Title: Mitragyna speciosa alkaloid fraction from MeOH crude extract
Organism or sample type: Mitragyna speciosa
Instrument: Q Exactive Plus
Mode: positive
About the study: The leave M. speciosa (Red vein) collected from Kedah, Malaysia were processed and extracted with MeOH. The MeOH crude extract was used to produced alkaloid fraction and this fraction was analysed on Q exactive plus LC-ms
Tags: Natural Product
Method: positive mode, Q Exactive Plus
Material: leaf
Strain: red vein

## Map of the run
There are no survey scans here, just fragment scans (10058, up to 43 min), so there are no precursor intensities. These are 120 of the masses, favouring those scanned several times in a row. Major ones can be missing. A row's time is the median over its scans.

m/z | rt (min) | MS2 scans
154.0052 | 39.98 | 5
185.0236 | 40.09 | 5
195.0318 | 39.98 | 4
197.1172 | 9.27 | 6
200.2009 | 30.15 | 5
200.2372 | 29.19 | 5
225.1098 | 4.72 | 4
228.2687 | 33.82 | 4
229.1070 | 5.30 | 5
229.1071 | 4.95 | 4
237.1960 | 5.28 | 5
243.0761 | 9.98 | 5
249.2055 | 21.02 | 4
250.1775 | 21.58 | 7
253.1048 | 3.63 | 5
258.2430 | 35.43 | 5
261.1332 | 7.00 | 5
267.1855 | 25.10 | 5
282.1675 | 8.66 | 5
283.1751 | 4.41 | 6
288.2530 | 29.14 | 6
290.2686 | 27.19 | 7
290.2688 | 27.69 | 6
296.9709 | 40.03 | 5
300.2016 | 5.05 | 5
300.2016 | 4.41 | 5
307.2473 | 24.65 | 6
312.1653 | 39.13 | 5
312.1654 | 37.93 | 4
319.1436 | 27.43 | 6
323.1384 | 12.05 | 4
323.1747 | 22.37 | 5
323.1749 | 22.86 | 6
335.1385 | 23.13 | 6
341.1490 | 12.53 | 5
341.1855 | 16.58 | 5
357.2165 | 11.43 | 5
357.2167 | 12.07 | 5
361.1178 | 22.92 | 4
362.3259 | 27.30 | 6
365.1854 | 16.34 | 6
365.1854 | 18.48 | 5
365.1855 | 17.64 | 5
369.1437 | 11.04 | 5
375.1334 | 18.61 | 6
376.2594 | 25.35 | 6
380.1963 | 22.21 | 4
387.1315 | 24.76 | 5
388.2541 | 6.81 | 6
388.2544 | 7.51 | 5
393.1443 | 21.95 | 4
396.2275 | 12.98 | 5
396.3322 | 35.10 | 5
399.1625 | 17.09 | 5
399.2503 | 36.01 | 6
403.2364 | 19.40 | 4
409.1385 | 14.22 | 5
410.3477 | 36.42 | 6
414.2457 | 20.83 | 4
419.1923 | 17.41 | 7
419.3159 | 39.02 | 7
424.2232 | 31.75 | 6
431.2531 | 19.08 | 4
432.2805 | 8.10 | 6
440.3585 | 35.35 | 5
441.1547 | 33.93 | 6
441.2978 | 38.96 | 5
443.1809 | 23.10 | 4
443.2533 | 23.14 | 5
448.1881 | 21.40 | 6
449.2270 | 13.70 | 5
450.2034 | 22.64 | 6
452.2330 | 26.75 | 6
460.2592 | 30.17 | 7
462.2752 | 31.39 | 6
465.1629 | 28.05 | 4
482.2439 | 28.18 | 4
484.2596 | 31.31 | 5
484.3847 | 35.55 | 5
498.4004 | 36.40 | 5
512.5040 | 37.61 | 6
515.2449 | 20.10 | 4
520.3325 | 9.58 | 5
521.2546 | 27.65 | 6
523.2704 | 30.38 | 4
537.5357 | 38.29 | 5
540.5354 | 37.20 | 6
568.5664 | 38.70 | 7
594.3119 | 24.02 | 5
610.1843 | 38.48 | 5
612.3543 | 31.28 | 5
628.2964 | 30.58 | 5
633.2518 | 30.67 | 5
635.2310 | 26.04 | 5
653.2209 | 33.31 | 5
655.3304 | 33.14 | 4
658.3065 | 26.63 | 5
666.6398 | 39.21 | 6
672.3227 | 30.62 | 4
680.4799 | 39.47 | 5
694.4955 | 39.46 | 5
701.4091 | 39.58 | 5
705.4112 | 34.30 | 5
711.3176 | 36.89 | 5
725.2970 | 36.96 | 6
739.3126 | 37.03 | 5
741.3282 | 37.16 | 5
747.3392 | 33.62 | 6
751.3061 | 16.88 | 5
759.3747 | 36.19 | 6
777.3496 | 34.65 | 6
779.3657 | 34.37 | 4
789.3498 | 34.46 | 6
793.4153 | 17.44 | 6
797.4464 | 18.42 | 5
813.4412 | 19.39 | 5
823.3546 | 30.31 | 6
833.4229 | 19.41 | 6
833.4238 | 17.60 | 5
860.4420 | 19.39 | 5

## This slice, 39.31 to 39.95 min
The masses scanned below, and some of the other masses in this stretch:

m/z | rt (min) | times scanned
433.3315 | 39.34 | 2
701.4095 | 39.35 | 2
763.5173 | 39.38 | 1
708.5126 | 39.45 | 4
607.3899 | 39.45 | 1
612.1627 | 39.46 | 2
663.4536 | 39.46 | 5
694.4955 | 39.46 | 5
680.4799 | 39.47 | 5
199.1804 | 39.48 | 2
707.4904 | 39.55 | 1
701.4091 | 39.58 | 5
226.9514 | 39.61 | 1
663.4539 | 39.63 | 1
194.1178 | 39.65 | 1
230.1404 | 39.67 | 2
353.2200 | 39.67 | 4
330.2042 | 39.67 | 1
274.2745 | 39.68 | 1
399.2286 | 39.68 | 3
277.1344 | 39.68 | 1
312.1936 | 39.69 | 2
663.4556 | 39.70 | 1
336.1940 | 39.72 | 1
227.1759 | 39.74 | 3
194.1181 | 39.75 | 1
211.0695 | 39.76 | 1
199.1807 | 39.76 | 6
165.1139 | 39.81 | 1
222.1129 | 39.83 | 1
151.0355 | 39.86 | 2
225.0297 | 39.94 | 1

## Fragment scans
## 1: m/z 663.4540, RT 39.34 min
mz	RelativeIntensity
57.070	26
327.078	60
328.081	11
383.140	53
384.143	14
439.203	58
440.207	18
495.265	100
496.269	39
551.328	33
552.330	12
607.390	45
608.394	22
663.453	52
[M+H]+ of Tris(2,4-di-tert-butylphenyl)phosphate (C42H63O4P); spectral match. CC(C)(C)c1ccc(OP(=O)(Oc2ccc(C(C)(C)C)cc2C(C)(C)C)Oc2ccc(C(C)(C)C)cc2C(C)(C)C)c(C(C)(C)C)c1. (Organic phosphoric acids and derivatives).
Peak assignments: 663.453 C42H64O4P+ (precursor) | 607.390 C38H56O4P+ | 551.328 C34H48O4P+ | 495.265 C30H40O4P+ | 439.203 C26H32O4P+ | 383.140 C22H24O4P+ | 327.078 C18H16O4P+

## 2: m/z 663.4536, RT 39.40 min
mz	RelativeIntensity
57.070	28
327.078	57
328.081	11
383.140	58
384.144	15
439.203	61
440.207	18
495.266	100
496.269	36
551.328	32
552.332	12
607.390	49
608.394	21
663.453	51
Putatively Tris(2,4-di-tert-butylphenyl)phosphate (C42H63O4P, [M+H]+): CC(C)(C)c1ccc(OP(=O)(Oc2ccc(C(C)(C)C)cc2C(C)(C)C)Oc2ccc(C(C)(C)C)cc2C(C)(C)C)c(C(C)(C)C)c1. (Organic acids and derivatives / Organic phosphoric acids and derivatives).
Peak assignments: 663.453 C42H64O4P+ (precursor) | 607.390 C38H56O4P+ | 551.328 C34H48O4P+ | 495.266 C30H40O4P+ | 439.203 C26H32O4P+ | 383.140 C22H24O4P+ | 327.078 C18H16O4P+

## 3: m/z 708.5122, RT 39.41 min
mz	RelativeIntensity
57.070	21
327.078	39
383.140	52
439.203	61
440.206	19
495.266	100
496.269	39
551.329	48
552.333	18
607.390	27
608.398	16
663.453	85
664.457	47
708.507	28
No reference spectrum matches. Formula: undetermined. Neutral losses: C2H7N to 663.453. Small ions: 57.070 C4H9+.

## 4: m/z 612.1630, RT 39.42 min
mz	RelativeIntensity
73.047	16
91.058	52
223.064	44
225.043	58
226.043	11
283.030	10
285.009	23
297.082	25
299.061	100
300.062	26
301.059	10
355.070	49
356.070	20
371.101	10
Likely siloxane background ion.

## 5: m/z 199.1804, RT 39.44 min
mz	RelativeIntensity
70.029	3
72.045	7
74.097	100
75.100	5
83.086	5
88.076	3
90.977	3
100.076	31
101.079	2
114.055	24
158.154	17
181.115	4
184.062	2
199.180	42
Ion C11H23N2O+, likely [M+H]+ of C11H22N2O; structure open. Likely class: Organic carbonic acids and derivatives.
Ranked candidates for C11H22N2O [M+H]+: 3-cyclohexyl-1,1-diethylurea, CCN(CC)C(=O)NC1CCCCC1 20% | something else 80%
Peak assignments: 199.180 C11H23N2O+ (precursor) | 158.154 C9H20NO+ | 100.076 C5H10NO+ | 83.086 C6H11+ | 74.097 C4H12N+ | 72.045 C3H6NO+

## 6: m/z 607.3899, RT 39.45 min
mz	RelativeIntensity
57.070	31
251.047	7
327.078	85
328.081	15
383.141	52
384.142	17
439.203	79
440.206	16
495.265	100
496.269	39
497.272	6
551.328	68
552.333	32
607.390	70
Ion C38H56O4P+, likely [M+H]+ of C38H55O4P; structure open. Likely class: Organic phosphoric acids and derivatives.
Ranked candidates for C38H55O4P [M+H]+: CC(C)(C)c1ccc(OP(=O)(Oc2ccc(C(C)(C)C)cc2C(C)(C)C)Oc2ccc(C(C)(C)C)cc2C(C)(C)C)cc1 (in silico) 15% | (2-tert-butylphenyl) bis(2,4-ditert-butylphenyl) phosphate, CC(C)(C)c1ccc(OP(=O)(Oc2ccccc2C(C)(C)C)Oc2ccc(C(C)(C)C)cc2C(C)(C)C)c(C(C)(C)C)c1 14% | something else 71%
Peak assignments: 607.390 C38H56O4P+ (precursor) | 551.328 C34H48O4P+ | 495.265 C30H40O4P+ | 439.203 C26H32O4P+ | 383.141 C22H24O4P+ | 327.078 C18H16O4P+ | 251.047 C12H12O4P+ | 57.070 C4H9+

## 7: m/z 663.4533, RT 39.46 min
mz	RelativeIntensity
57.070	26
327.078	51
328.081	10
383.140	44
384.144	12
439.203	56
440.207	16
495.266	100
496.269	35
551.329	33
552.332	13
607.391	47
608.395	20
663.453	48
Level 2: Tris(2,4-di-tert-butylphenyl)phosphate | C42H63O4P | [M+H]+ | c1cc(OP(=O)(Oc2ccc(C(C)(C)C)cc2C(C)(C)C)Oc2ccc(C(C)(C)C)cc2C(C)(C)C)c(C(C)(C)C)cc1C(C)(C)C. (Organic phosphoric acids and derivatives).
Peak assignments: 663.453 C42H64O4P+ (precursor) | 607.391 C38H56O4P+ | 551.329 C34H48O4P+ | 495.266 C30H40O4P+ | 439.203 C26H32O4P+ | 383.140 C22H24O4P+ | 327.078 C18H16O4P+

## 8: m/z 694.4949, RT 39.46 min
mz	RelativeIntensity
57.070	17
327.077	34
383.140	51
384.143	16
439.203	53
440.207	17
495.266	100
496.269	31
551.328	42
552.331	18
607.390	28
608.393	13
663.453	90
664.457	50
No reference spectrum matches. Ranked ion formulas (unconfirmed): C36H74NO7P2+, score 0.14. Neutral losses: CH5N to 663.453. Small ions: 57.070 C4H9+.

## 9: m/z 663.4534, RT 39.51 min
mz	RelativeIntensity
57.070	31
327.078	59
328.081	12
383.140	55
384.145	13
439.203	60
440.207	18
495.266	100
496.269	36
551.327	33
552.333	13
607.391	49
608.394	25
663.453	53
[M+H]+, C42H63O4P, CC(C)(C)c1ccc(OP(=O)(Oc2ccc(C(C)(C)C)cc2C(C)(C)C)Oc2ccc(C(C)(C)C)cc2C(C)(C)C)c(C(C)(C)C)c1, Tris(2,4-di-tert-butylphenyl)phosphate [level 2]. Compound class: Organic acids and derivatives / Organic phosphoric acids and derivatives.
Peak assignments: 663.453 C42H64O4P+ (precursor) | 607.391 C38H56O4P+ | 551.327 C34H48O4P+ | 495.266 C30H40O4P+ | 439.203 C26H32O4P+ | 383.140 C22H24O4P+ | 327.078 C18H16O4P+

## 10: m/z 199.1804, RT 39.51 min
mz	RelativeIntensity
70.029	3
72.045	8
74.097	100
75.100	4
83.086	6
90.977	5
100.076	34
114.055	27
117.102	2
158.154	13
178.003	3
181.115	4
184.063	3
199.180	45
Ion C11H23N2O+, likely [M+H]+ of C11H22N2O; structure open. Likely class: Organic carbonic acids and derivatives.
Ranked candidates for C11H22N2O [M+H]+: 3-cyclohexyl-1,1-diethylurea, CCN(CC)C(=O)NC1CCCCC1 20% | something else 80%
Peak assignments: 199.180 C11H23N2O+ (precursor) | 158.154 C9H20NO+ | 100.076 C5H10NO+ | 83.086 C6H11+ | 74.097 C4H12N+ | 72.045 C3H6NO+

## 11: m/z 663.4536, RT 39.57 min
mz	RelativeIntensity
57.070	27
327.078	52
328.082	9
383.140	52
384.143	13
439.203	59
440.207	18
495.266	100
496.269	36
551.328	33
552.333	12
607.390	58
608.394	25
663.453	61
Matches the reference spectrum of Tris(2,4-di-tert-butylphenyl)phosphate. Formula C42H63O4P, ion [M+H]+, structure CC(C)(C)c1ccc(OP(=O)(Oc2ccc(C(C)(C)C)cc2C(C)(C)C)Oc2ccc(C(C)(C)C)cc2C(C)(C)C)c(C(C)(C)C)c1. (Organic phosphoric acids and derivatives).
Peak assignments: 663.453 C42H64O4P+ (precursor) | 607.390 C38H56O4P+ | 551.328 C34H48O4P+ | 495.266 C30H40O4P+ | 439.203 C26H32O4P+ | 383.140 C22H24O4P+ | 327.078 C18H16O4P+

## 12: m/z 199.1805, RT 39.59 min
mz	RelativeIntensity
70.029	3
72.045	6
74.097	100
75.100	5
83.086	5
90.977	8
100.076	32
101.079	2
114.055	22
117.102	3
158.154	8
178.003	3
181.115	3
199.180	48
Ion C11H23N2O+, likely [M+H]+ of C11H22N2O; structure open. Likely class: Organic carbonic acids and derivatives.
Ranked candidates for C11H22N2O [M+H]+: 3-cyclohexyl-1,1-diethylurea, CCN(CC)C(=O)NC1CCCCC1 20% | something else 80%
Peak assignments: 199.180 C11H23N2O+ (precursor) | 158.154 C9H20NO+ | 100.076 C5H10NO+ | 83.086 C6H11+ | 74.097 C4H12N+ | 72.045 C3H6NO+

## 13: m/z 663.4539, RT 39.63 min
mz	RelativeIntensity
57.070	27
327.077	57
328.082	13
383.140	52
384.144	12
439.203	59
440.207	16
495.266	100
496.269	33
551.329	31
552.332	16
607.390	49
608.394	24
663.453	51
Tris(2,4-di-tert-butylphenyl)phosphate, C42H63O4P, [M+H]+, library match (level 2). SMILES CC(C)(C)c1ccc(OP(=O)(Oc2ccc(C(C)(C)C)cc2C(C)(C)C)Oc2ccc(C(C)(C)C)cc2C(C)(C)C)c(C(C)(C)C)c1. Compound class: Organic phosphoric acids and derivatives.
Peak assignments: 663.453 C42H64O4P+ (precursor) | 607.390 C38H56O4P+ | 551.329 C34H48O4P+ | 495.266 C30H40O4P+ | 439.203 C26H32O4P+ | 383.140 C22H24O4P+ | 327.077 C18H16O4P+

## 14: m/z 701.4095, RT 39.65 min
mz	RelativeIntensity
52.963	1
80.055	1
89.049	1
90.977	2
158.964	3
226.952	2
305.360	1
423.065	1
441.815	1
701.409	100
Composition C42H63KO4P+; not identified further. This ion alone may not settle the call.

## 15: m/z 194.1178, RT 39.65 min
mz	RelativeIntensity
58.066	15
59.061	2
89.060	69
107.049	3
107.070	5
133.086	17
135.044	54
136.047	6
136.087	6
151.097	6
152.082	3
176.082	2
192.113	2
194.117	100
Composition C11H16NO2+; not identified further.
Ranked candidates for C11H16NO2 [M]+: (4-carboxyphenyl)methyl-trimethylazanium, C[N+](C)(C)Cc1ccc(C(=O)O)cc1 23% | something else 77%
Peak assignments: 194.117 C11H16NO2+ (precursor) | 135.044 C8H7O2+ | 107.049 C7H7O+ | 58.066 C3H8N+

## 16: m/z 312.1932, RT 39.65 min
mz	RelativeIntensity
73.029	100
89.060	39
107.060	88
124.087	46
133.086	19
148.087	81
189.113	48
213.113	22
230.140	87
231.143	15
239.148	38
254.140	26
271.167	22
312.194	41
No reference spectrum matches. Formula: undetermined. Small ions: 148.087 C8H10N3+, 107.060 C6H7N2+, 89.060 C4H9O2+, 73.029 C3H5O2+.

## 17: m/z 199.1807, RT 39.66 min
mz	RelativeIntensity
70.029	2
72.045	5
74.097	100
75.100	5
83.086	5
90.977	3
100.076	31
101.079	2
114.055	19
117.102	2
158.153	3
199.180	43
Ion C11H23N2O+, likely [M+H]+ of C11H22N2O; structure open. Likely class: Organic carbonic acids and derivatives.
Ranked candidates for C11H22N2O [M+H]+: 3-cyclohexyl-1,1-diethylurea, CCN(CC)C(=O)NC1CCCCC1 20% | something else 80%
Peak assignments: 199.180 C11H23N2O+ (precursor) | 100.076 C5H10NO+ | 83.086 C6H11+ | 74.097 C4H12N+ | 72.045 C3H6NO+

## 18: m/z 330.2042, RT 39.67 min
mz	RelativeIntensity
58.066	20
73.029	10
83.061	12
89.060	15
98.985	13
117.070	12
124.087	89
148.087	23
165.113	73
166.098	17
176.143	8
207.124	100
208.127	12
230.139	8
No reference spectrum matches. Formula: undetermined. Small ions: 117.070 C9H9+, 89.060 C4H9O2+, 83.061 C4H7N2+, 73.029 C3H5O2+, 58.066 C3H8N+.

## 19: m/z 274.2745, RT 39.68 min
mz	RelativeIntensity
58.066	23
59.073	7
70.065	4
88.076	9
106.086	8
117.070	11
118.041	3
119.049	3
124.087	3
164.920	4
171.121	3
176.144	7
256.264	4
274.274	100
Composition C16H36NO2+; not identified further.
Peak assignments: 274.274 C16H36NO2+ (precursor) | 256.264 C16H34NO+

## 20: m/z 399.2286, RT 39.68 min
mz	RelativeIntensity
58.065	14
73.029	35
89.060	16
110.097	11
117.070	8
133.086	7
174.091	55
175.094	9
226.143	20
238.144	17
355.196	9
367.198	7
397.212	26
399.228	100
Tentatively Mitragynine, CCC1CN2CCc3c([nH]c4cccc(OC)c34)C2CC1C(=COC)C(=O)OC (C23H30N2O4, [M+H]+). Likely class: Corynanthean-type alkaloids.
Ranked candidates for C23H30N2O4 [M+H]+: Mitragynine, CCC1CN2CCc3c([nH]c4cccc(OC)c34)C2CC1C(=COC)C(=O)OC 59% | CCC1(C=C(OC)C(=O)OC)CCCN2CCc3c([nH]c4ccc(OC)cc34)C21 6% | CCC1CN2CCC3(O)C(=Nc4cccc(C)c43)C2CC1C(=COC)C(=O)OC 5% | CCC1CN2CCc3c([nH]c4cccc(OC)c34)C2CC1C(=CCO)C(=O)OC 4% | CCC1CN2CCc3c([nH]c4cccc(OC)c34)C2CC1C(=COC)C(=O)CO 3% | something else 23%
Peak assignments: 399.228 C23H31N2O4+ (precursor) | 238.144 C13H20NO3+ | 226.143 C12H20NO3+ | 174.091 C11H12NO+ | 117.070 C9H9+ | 110.097 C7H12N+ | 73.029 C3H5O2+ | 58.065 C3H8N+

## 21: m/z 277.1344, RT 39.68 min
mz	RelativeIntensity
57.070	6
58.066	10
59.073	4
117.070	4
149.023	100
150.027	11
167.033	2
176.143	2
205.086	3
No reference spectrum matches. Formula: undetermined. Small ions: 58.066 C3H8N+, 57.070 C4H9+.

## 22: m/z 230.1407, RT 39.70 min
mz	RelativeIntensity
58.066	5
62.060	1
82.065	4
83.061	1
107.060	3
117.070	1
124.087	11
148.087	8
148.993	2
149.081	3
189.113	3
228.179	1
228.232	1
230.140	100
Tentative composition C12H16N5+.
Peak assignments: 230.140 C12H16N5+ (precursor) | 189.113 C10H13N4+ | 148.087 C8H10N3+ | 124.087 C6H10N3+ | 117.070 C9H9+ | 107.060 C6H7N2+ | 83.061 C4H7N2+ | 82.065 C5H8N+ | 58.066 C3H8N+

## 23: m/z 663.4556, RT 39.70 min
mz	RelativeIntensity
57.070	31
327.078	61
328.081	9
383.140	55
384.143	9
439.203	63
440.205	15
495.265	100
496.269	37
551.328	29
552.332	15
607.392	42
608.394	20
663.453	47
C42H63O4P, [M+H]+: Tris(2,4-di-tert-butylphenyl)phosphate or an isomer (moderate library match). CC(C)(C)c1ccc(OP(=O)(Oc2ccc(C(C)(C)C)cc2C(C)(C)C)Oc2ccc(C(C)(C)C)cc2C(C)(C)C)c(C(C)(C)C)c1. Compound class: Organic acids and derivatives > Organic phosphoric acids and derivatives.
Peak assignments: 663.453 C42H64O4P+ (precursor) | 607.392 C38H56O4P+ | 551.328 C34H48O4P+ | 495.265 C30H40O4P+ | 439.203 C26H32O4P+ | 383.140 C22H24O4P+ | 327.078 C18H16O4P+

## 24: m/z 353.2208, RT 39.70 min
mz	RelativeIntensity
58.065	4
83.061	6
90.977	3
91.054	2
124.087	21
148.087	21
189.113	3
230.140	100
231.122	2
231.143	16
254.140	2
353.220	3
Likely magnesium adduct ion: MgC13H35N3O4S+.

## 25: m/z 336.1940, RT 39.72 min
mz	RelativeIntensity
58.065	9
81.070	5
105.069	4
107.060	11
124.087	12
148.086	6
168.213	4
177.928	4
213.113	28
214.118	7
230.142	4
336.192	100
Tentative composition C18H22N7+.
Peak assignments: 336.192 C18H22N7+ (precursor) | 213.113 C12H13N4+ | 148.086 C8H10N3+ | 124.087 C6H10N3+ | 107.060 C6H7N2+ | 105.069 C8H9+ | 81.070 C6H9+ | 58.065 C3H8N+

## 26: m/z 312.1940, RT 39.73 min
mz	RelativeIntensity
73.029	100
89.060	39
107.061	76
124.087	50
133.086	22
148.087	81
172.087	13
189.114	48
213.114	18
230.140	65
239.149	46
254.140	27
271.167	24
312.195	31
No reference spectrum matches. Formula: undetermined. Small ions: 107.061 C6H7N2+, 89.060 C4H9O2+, 73.029 C3H5O2+.

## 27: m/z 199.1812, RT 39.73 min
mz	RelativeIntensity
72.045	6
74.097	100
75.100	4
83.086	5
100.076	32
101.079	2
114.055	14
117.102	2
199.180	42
Ion C11H23N2O+, likely [M+H]+ of C11H22N2O; structure open. Likely class: Organic carbonic acids and derivatives.
Ranked candidates for C11H22N2O [M+H]+: 3-cyclohexyl-1,1-diethylurea, CCN(CC)C(=O)NC1CCCCC1 20% | something else 80%
Peak assignments: 199.180 C11H23N2O+ (precursor) | 100.076 C5H10NO+ | 83.086 C6H11+ | 74.097 C4H12N+ | 72.045 C3H6NO+

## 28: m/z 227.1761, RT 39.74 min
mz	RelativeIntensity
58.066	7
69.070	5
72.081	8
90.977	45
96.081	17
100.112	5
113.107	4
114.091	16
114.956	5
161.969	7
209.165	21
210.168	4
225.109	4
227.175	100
Tentative composition C12H23N2O2+.
Peak assignments: 227.175 C12H23N2O2+ (precursor) | 209.165 C12H21N2O+ | 114.091 C6H12NO+ | 113.107 C6H13N2+ | 100.112 C6H14N+ | 96.081 C6H10N+ | 72.081 C4H10N+ | 69.070 C5H9+ | 58.066 C3H8N+

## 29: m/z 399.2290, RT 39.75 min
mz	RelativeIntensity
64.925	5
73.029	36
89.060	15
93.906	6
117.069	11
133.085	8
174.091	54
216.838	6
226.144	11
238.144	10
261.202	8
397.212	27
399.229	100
Tentatively Mitragynine, CCC1CN2CCc3c([nH]c4cccc(OC)c34)C2CC1C(=COC)C(=O)OC (C23H30N2O4, [M+H]+). Likely class: Corynanthean-type alkaloids.
Ranked candidates for C23H30N2O4 [M+H]+: Mitragynine, CCC1CN2CCc3c([nH]c4cccc(OC)c34)C2CC1C(=COC)C(=O)OC 58% | CCC1(C=C(OC)C(=O)OC)CCCN2CCc3c([nH]c4ccc(OC)cc34)C21 6% | CCC1CN2CCC3(O)C(=Nc4cccc(C)c43)C2CC1C(=COC)C(=O)OC 5% | CCC1CN2CCc3c([nH]c4cccc(OC)c34)C2CC1C(=CCO)C(=O)OC 4% | CCC1CN2CCc3c([nH]c4cccc(OC)c34)C2CC1C(=COC)C(=O)CO 3% | something else 24%
Peak assignments: 399.229 C23H31N2O4+ (precursor) | 238.144 C13H20NO3+ | 226.144 C12H20NO3+ | 174.091 C11H12NO+ | 117.069 C9H9+ | 73.029 C3H5O2+

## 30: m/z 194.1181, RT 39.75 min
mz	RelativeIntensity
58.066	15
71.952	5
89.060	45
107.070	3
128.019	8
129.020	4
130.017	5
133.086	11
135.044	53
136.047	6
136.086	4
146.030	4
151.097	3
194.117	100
Composition C11H16NO2+; not identified further.
Ranked candidates for C11H16NO2 [M]+: (4-carboxyphenyl)methyl-trimethylazanium, C[N+](C)(C)Cc1ccc(C(=O)O)cc1 23% | something else 77%
Peak assignments: 194.117 C11H16NO2+ (precursor) | 135.044 C8H7O2+ | 58.066 C3H8N+

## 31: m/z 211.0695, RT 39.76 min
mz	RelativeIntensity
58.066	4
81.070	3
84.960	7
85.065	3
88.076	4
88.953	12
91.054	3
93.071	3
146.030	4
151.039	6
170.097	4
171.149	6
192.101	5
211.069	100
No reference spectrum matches. Formula: undetermined. Small ions: 88.076 C4H10NO+, 85.065 C5H9O+, 81.070 C6H9+, 58.066 C3H8N+.

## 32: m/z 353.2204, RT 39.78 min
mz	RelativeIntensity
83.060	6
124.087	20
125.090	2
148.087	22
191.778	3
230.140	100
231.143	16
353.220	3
Likely magnesium adduct ion: MgC13H35N3O4S+. This scan alone may not settle the call.

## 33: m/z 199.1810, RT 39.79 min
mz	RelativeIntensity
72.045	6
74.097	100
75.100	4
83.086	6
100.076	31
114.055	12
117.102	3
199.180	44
Ion C11H23N2O+, likely [M+H]+ of C11H22N2O; structure open. Likely class: Organic carbonic acids and derivatives.
Ranked candidates for C11H22N2O [M+H]+: 3-cyclohexyl-1,1-diethylurea, CCN(CC)C(=O)NC1CCCCC1 20% | something else 80%
Peak assignments: 199.180 C11H23N2O+ (precursor) | 100.076 C5H10NO+ | 83.086 C6H11+ | 74.097 C4H12N+ | 72.045 C3H6NO+

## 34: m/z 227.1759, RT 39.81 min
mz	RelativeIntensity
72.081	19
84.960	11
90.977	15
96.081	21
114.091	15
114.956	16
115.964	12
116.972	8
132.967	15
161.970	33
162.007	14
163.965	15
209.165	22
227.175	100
Tentative composition C12H23N2O2+. The call may need more than this one scan.

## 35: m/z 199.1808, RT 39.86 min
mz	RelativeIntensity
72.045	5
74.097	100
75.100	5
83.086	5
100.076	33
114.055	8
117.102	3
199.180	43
Ion C11H23N2O+, likely [M+H]+ of C11H22N2O; structure open. Likely class: Organic carbonic acids and derivatives.
Ranked candidates for C11H22N2O [M+H]+: 3-cyclohexyl-1,1-diethylurea, CCN(CC)C(=O)NC1CCCCC1 20% | something else 80%
Peak assignments: 199.180 C11H23N2O+ (precursor) | 100.076 C5H10NO+ | 83.086 C6H11+ | 74.097 C4H12N+ | 72.045 C3H6NO+

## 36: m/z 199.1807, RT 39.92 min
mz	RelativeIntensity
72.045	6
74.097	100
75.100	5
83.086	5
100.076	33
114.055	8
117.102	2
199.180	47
Ion C11H23N2O+, likely [M+H]+ of C11H22N2O; structure open. Likely class: Organic carbonic acids and derivatives.
Ranked candidates for C11H22N2O [M+H]+: 3-cyclohexyl-1,1-diethylurea, CCN(CC)C(=O)NC1CCCCC1 20% | something else 80%
Peak assignments: 199.180 C11H23N2O+ (precursor) | 100.076 C5H10NO+ | 83.086 C6H11+ | 74.097 C4H12N+ | 72.045 C3H6NO+

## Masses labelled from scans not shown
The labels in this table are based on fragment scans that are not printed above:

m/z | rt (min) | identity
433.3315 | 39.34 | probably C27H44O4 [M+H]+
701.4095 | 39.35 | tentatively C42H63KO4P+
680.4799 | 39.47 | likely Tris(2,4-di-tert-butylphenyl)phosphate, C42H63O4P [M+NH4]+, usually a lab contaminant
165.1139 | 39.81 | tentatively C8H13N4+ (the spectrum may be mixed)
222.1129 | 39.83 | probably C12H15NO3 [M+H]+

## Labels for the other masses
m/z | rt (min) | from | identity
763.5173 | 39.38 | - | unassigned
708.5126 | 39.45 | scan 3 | unassigned
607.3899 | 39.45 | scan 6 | probably C38H55O4P [M+H]+
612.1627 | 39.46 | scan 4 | probably a siloxane background ion
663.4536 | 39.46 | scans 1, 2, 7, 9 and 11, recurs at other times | putatively Tris(2,4-di-tert-butylphenyl)phosphate, C42H63O4P [M+H]+, usually a lab contaminant (perhaps background, or a peak's tail)
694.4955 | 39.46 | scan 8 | unassigned
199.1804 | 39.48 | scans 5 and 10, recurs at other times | probably C11H22N2O [M+H]+ (perhaps background, or a peak's tail)
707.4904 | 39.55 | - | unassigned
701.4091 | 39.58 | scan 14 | probably C42H63KO4P+
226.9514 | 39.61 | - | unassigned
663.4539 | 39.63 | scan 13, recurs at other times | putatively Tris(2,4-di-tert-butylphenyl)phosphate, C42H63O4P [M+H]+, usually a lab contaminant (perhaps background, or a peak's tail)
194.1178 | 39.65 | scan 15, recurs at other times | C11H16NO2+ (perhaps background, or a peak's tail)
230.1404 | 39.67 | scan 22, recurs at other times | tentatively C12H16N5+ (perhaps background, or a peak's tail)
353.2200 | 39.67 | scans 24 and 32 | probably a magnesium adduct ion
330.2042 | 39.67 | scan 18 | unassigned
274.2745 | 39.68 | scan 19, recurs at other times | C16H36NO2+ (perhaps background, or a peak's tail)
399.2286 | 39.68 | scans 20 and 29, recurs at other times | tentatively Mitragynine, C23H30N2O4 [M+H]+ (perhaps background, or a peak's tail)
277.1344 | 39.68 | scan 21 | unassigned
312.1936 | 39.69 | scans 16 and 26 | unassigned
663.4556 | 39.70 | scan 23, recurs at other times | tentatively Tris(2,4-di-tert-butylphenyl)phosphate or an isomer, C42H63O4P [M+H]+, usually a lab contaminant (perhaps background, or a peak's tail)
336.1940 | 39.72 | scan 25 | tentatively C18H22N7+
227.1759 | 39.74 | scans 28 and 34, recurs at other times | tentatively C12H23N2O2+ (perhaps background, or a peak's tail)
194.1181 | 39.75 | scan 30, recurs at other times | C11H16NO2+ (perhaps background, or a peak's tail)
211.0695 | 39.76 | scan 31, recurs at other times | unassigned (perhaps background, or a peak's tail)
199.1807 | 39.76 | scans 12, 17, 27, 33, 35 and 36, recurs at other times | probably C11H22N2O [M+H]+ (perhaps background, or a peak's tail)
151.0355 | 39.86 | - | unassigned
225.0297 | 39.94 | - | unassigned